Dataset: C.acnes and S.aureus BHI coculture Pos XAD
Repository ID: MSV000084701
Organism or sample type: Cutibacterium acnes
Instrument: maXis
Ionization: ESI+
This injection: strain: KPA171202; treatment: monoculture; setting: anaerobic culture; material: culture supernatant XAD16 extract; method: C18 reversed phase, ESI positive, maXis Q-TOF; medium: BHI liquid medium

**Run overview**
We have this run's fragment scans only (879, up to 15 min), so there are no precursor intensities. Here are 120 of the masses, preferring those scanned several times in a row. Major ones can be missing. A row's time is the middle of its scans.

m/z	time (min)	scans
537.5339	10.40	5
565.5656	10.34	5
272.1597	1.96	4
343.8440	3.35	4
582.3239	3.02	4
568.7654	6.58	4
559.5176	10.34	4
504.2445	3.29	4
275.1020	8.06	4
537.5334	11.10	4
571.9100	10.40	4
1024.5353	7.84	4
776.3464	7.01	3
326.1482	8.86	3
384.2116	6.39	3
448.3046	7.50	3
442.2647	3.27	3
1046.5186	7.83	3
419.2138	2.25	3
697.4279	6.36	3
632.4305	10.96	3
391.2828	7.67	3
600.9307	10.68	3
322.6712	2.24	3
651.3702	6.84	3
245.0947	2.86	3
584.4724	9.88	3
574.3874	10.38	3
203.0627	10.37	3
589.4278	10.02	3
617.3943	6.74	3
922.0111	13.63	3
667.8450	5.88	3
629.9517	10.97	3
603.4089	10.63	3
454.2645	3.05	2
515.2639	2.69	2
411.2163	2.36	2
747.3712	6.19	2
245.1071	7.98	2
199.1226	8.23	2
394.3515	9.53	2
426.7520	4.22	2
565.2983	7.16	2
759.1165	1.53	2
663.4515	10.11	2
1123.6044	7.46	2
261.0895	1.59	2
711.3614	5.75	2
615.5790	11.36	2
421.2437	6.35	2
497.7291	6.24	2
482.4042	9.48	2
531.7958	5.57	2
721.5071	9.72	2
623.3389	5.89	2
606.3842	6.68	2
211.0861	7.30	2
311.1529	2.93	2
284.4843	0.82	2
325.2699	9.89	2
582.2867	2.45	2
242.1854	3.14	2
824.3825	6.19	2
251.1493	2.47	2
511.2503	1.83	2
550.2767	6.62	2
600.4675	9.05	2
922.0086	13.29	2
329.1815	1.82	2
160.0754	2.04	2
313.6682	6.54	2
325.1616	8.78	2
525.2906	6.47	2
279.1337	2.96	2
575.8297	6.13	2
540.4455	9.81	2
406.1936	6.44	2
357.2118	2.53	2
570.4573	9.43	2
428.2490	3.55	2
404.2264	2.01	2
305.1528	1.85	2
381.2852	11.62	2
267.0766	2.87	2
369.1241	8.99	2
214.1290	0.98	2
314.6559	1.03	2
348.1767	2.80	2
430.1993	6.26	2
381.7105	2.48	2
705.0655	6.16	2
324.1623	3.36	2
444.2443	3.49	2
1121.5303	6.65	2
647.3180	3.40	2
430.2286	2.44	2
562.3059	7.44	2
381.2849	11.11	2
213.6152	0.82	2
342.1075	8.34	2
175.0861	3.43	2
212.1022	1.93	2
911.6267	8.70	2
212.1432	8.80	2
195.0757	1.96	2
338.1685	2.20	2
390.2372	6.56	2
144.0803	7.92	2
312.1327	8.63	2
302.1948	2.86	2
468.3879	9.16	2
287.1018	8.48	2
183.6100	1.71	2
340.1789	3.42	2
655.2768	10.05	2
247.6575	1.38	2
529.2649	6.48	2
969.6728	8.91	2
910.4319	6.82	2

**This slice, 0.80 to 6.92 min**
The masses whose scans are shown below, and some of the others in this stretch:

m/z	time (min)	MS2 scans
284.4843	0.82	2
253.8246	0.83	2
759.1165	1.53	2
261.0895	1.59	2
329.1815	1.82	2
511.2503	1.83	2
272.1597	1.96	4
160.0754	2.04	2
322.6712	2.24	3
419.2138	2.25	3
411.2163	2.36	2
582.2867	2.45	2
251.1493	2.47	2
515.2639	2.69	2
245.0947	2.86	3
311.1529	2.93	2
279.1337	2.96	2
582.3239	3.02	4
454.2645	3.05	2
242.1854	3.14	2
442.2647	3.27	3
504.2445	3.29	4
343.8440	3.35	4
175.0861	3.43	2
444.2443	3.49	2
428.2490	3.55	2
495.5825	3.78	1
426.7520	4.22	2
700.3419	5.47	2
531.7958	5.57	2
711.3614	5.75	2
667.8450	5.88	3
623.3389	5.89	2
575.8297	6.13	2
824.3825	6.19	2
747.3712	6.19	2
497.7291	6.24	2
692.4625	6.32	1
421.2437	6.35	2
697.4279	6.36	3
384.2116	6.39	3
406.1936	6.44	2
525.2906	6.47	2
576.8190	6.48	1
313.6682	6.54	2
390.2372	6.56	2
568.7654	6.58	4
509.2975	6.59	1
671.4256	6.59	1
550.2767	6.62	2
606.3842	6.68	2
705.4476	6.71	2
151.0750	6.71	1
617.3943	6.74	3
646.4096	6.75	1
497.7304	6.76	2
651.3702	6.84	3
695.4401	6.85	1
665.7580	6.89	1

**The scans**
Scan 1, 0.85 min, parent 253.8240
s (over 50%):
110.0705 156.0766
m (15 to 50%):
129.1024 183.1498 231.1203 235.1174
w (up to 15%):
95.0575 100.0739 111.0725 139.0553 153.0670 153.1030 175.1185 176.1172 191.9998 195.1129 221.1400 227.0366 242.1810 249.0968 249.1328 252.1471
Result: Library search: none. No formula scored well.

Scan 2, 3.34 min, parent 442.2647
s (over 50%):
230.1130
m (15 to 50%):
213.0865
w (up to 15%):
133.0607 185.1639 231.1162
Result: C20H36N5O6+; most likely C20H35N5O6 as [M+H]+. No structure assigned. (p = 1.00).
Chance of each structure for C20H35N5O6 [M+H]+:
- CCC(C)C(N)C(=O)NC(C(=O)N1CCCC1C(=O)NC(CC(N)=O)C(=O)O)C(C)C (in silico) 0.10
- CC(C)CC(N)C(=O)NC(C(=O)N1CCCC1C(=O)NC(CC(N)=O)C(=O)O)C(C)C (in silico) 0.07
- other 0.83
Peak formulas, by exact mass:
- 230.1130: C9H16N3O4+
- 213.0865: C9H13N2O4+
- 185.1639: C10H21N2O+
- 133.0607: C4H9N2O3+

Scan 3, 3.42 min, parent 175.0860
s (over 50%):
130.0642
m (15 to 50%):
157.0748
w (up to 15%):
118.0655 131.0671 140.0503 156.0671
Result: C10H11N2O+; most likely C10H10N2O as [M+H]+. No structure assigned. (p = 0.99).
Chance of each structure for C10H10N2O [M+H]+:
- 2-amino-1-(1H-indol-3-yl)ethanone, NCC(=O)c1c[nH]c2ccccc12 0.17
- other 0.83
Peak formulas, by exact mass:
- 157.0748: C10H9N2+ loss of H2O
- 156.0671: C10H8N2+•
- 130.0642: C9H8N+ loss of CH3NO
- 118.0655: C8H8N+ loss of C2H3NO

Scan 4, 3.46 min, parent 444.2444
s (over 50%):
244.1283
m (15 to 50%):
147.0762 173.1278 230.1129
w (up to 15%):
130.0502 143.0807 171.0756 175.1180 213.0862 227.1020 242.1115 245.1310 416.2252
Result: C19H34N5O7+; most likely C19H33N5O7 as [M+H]+. No structure assigned. (p = 0.95).
Chance of each structure for C19H33N5O7 [M+H]+:
- CCC(C)C(NC(=O)C(N)CO)C(=O)N1CCCC1C(=O)NC(CCC(N)=O)C(=O)O (in silico) 0.13
- CC(C)CC(NC(=O)C(N)CO)C(=O)N1CCCC1C(=O)NC(CCC(N)=O)C(=O)O (in silico) 0.06
- other 0.81
Peak formulas, by exact mass:
- 244.1283: C10H18N3O4+
- 230.1129: C9H16N3O4+
- 227.1020: C10H15N2O4+
- 213.0862: C9H13N2O4+
- 175.1180: C6H15N4O2+
- 173.1278: C8H17N2O2+
- 171.0756: C7H11N2O3+
- 147.0762: C5H11N2O3+
- 143.0807: C6H11N2O2+
- 130.0502: C5H8NO3+

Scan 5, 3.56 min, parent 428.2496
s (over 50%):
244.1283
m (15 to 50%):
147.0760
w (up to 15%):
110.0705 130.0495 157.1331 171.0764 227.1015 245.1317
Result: C19H34N5O6+; most likely C19H33N5O6 as [M+H]+. No structure assigned. (p = 1.00). Class: Polypeptides.
Chance of each structure for C19H33N5O6 [M+H]+:
- CCC(C)C(NC(=O)C(C)N)C(=O)N1CCCC1C(=O)NC(CCC(N)=O)C(=O)O (in silico) 0.13
- CC(C)CC(NC(=O)C(C)N)C(=O)N1CCCC1C(=O)NC(CCC(N)=O)C(=O)O (in silico) 0.08
- other 0.79
Peak formulas, by exact mass:
- 244.1283: C10H18N3O4+
- 227.1015: C10H15N2O4+
- 171.0764: C7H11N2O3+
- 157.1331: C8H17N2O+
- 147.0760: C5H11N2O3+
- 130.0495: C5H8NO3+
- 110.0705: C5H8N3+

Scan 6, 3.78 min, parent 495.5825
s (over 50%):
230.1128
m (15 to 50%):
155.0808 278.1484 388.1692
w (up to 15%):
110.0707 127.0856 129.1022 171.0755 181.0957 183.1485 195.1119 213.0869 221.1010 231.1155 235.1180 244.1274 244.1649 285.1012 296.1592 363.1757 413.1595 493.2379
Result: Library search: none. No formula scored well. Small ions: 171.0755 C7H11N2O3+, 155.0808 C7H11N2O2+, 129.1022 C6H13N2O+, 110.0707 C5H8N3+.

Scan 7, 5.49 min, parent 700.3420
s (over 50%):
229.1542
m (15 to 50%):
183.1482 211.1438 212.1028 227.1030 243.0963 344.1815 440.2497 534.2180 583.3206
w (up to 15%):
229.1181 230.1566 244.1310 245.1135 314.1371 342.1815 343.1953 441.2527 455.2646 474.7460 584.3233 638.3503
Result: Formula only (level 4): C38H46FN7O3S, [M+H]+.
Peak formulas, by exact mass:
- 638.3503: C38H45FN5O3+ loss of H2N2S
- 344.1815: C16H22N7O2+
- 245.1135: C11H13N6O+
- 244.1310: C8H15FN7O+
- 243.0963: C11H16FN2OS+
- 229.1542: C11H21N2O3+
- 229.1181: C11H13N6+
- 227.1030: C11H11N6+
- 212.1028: C9H14N3O3+
- 183.1482: C10H19N2O+

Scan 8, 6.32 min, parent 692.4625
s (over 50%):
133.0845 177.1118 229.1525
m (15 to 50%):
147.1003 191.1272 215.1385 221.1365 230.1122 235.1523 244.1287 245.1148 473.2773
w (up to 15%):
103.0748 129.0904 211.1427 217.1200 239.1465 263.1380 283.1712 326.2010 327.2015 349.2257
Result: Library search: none. No formula scored well. Small ions: 129.0904 C7H13O2+, 103.0748 C5H11O2+.

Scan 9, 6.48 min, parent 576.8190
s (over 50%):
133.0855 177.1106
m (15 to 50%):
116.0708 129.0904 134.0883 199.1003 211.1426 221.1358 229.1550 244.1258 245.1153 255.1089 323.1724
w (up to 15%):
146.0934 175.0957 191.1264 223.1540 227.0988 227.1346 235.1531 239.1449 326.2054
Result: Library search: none. No formula scored well. Small ions: 133.0855 C6H13O3+, 129.0904 C7H13O2+, 116.0708 C5H10NO2+. Commonly read as 133.0855 (polyethylene glycol unit), though other structures fit.

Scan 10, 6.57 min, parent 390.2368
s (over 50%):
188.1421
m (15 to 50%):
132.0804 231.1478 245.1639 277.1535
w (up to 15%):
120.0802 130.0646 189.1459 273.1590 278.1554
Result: Ion formula probably C21H32N3O4+. (p = 0.78).
Peak formulas, by exact mass:
- 277.1535: C15H21N2O3+
- 273.1590: C16H21N2O2+
- 245.1639: C15H21N2O+
- 231.1478: C14H19N2O+
- 188.1421: C13H18N+
- 132.0804: C9H10N+
- 130.0646: C9H8N+
- 120.0802: C8H10N+

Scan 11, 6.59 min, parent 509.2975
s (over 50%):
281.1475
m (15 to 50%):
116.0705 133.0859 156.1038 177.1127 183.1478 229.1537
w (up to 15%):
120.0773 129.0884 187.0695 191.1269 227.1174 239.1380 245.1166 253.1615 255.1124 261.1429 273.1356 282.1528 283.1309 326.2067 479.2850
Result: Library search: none. No formula scored well. Small ions: 133.0859 C6H13O3+, 116.0705 C5H10NO2+. Commonly read as 133.0859 (polyethylene glycol unit), though other structures fit.

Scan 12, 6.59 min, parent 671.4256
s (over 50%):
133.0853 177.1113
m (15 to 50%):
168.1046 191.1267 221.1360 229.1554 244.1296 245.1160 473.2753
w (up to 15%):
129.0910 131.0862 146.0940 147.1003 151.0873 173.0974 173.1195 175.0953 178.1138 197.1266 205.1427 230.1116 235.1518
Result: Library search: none. No formula scored well. Small ions: 133.0853 C6H13O3+, 129.0910 C7H13O2+. Commonly read as 133.0853 (polyethylene glycol unit), though other structures fit.

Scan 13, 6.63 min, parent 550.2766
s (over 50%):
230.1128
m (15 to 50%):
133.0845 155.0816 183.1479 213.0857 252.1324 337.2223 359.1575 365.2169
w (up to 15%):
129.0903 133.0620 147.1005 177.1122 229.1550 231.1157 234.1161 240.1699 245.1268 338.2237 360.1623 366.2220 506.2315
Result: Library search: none. No formula scored well. Small ions: 155.0816 C7H11N2O2+, 129.0903 C7H13O2+.

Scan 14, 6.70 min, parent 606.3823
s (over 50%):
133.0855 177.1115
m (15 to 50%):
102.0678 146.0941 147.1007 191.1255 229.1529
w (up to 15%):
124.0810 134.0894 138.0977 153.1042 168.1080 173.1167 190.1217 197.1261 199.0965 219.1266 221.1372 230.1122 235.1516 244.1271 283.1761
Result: Ion formula probably C30H56NO11+. This spectrum alone may not be enough to confirm it. (p = 0.55).
Peak formulas, by exact mass:
- 283.1761: C15H25NO4+•
- 221.1372: C10H21O5+
- 199.0965: C10H15O4+
- 190.1217: C12H16NO+
- 177.1115: C8H17O4+
- 173.1167: C9H17O3+
- 147.1007: C7H15O3+
- 133.0855: C6H13O3+

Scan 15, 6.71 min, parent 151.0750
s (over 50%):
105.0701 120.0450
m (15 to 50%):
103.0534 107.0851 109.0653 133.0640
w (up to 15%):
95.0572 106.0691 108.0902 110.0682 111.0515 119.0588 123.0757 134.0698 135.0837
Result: Ion formula probably C9H11O2+. This spectrum alone may not be enough to confirm it. (p = 0.84).
Peak formulas, by exact mass:
- 133.0640: C9H9O+ loss of H2O
- 109.0653: C7H9O+ loss of C2H2O
- 107.0851: C8H11+ loss of CO2
- 105.0701: C8H9+ loss of CH2O2
- 103.0534: C8H7+ loss of CH4O2

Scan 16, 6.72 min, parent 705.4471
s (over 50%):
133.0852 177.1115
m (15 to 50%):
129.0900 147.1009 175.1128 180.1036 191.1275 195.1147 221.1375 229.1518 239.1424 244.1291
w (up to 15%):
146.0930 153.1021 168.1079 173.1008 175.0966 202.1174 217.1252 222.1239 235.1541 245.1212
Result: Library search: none. No formula scored well. Small ions: 153.1021 C8H13N2O+, 147.1009 C7H15O3+, 133.0852 C6H13O3+. Commonly read as 133.0852 (polyethylene glycol unit), though other structures fit.

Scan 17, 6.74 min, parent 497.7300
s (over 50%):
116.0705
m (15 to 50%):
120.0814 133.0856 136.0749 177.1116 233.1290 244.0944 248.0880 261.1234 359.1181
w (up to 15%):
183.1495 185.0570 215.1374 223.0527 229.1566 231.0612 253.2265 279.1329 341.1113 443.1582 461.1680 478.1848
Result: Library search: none. No formula scored well. Small ions: 133.0856 C6H13O3+, 116.0705 C5H10NO2+. Commonly read as 133.0856 (polyethylene glycol unit), though other structures fit.

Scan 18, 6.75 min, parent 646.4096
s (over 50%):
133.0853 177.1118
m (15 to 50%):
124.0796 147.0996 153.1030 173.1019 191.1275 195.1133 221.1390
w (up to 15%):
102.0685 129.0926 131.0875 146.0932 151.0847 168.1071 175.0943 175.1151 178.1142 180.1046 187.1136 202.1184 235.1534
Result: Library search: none. No formula scored well. Small ions: 133.0853 C6H13O3+. Commonly read as 133.0853 (polyethylene glycol unit), though other structures fit.

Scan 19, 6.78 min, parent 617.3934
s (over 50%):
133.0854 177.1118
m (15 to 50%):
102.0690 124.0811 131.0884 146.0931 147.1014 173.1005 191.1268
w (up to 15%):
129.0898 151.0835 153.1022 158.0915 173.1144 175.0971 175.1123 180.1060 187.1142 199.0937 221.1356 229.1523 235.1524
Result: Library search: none. No formula scored well. Small ions: 158.0915 C6H12N3O2+, 153.1022 C8H13N2O+, 147.1014 C7H15O3+, 133.0854 C6H13O3+. Commonly read as 133.0854 (polyethylene glycol unit), though other structures fit.

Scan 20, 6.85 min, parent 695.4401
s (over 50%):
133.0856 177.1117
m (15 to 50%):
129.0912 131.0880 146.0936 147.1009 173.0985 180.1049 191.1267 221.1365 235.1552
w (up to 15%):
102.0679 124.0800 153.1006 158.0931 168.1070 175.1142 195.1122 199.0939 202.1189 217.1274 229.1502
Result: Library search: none. No formula scored well. Small ions: 147.1009 C7H15O3+, 133.0856 C6H13O3+, 129.0912 C7H13O2+. Commonly read as 133.0856 (polyethylene glycol unit), though other structures fit.

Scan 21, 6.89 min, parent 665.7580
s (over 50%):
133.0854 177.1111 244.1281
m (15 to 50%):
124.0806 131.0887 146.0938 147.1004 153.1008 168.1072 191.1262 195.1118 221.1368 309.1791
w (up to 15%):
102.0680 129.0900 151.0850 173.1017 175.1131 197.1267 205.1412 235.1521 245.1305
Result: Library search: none. No formula scored well. Small ions: 133.0854 C6H13O3+. Commonly read as 133.0854 (polyethylene glycol unit), though other structures fit.

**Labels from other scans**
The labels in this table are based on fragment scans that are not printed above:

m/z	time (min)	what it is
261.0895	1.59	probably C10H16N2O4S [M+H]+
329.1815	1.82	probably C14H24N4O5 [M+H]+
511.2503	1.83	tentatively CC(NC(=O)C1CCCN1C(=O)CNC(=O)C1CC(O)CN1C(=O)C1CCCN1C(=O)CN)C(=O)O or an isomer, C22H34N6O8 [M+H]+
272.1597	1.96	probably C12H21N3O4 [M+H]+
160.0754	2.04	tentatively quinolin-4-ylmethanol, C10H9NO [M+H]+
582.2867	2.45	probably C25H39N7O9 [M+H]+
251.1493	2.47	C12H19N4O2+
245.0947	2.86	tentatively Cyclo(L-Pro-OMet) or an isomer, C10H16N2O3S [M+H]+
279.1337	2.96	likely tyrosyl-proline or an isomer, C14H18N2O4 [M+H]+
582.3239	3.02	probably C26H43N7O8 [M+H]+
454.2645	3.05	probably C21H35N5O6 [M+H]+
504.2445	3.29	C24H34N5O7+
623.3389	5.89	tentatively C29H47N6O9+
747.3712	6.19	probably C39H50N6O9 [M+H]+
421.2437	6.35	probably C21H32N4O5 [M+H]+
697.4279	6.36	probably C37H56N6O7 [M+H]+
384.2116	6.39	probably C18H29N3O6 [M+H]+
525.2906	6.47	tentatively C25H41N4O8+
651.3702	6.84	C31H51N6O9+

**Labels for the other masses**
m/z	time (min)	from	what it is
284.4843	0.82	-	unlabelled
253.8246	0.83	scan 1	unlabelled
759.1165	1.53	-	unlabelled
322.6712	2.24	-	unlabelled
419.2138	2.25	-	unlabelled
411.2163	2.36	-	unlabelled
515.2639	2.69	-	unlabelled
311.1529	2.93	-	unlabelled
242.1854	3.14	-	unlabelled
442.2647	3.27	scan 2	probably C20H35N5O6 [M+H]+
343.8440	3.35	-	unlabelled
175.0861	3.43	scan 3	probably C10H10N2O [M+H]+
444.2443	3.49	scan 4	probably C19H33N5O7 [M+H]+
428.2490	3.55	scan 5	probably C19H33N5O6 [M+H]+
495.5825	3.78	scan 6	unlabelled
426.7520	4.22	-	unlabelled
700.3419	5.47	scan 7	probably C38H46FN7O3S [M+H]+
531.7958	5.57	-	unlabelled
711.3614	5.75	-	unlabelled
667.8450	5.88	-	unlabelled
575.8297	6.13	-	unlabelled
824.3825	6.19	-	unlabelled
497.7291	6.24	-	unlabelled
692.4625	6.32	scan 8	unlabelled
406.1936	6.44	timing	probably [M+Na]+ of the molecule that gives 384.2116 (C18H29N3O6)
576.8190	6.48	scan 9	unlabelled
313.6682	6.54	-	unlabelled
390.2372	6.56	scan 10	tentatively C21H32N3O4+
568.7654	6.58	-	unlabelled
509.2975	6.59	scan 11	unlabelled
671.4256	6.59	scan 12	unlabelled
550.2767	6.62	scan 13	unlabelled
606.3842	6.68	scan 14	tentatively C30H56NO11+
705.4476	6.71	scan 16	unlabelled
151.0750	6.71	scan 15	tentatively C9H11O2+
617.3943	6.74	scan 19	unlabelled
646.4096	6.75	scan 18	unlabelled
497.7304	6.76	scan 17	unlabelled
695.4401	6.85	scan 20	unlabelled
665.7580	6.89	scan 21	unlabelled

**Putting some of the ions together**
- At 6.39 min, 2 masses probably come from one molecule, C18H29N3O6: 384.2116 [M+H]+ and 406.1936 [M+Na]+.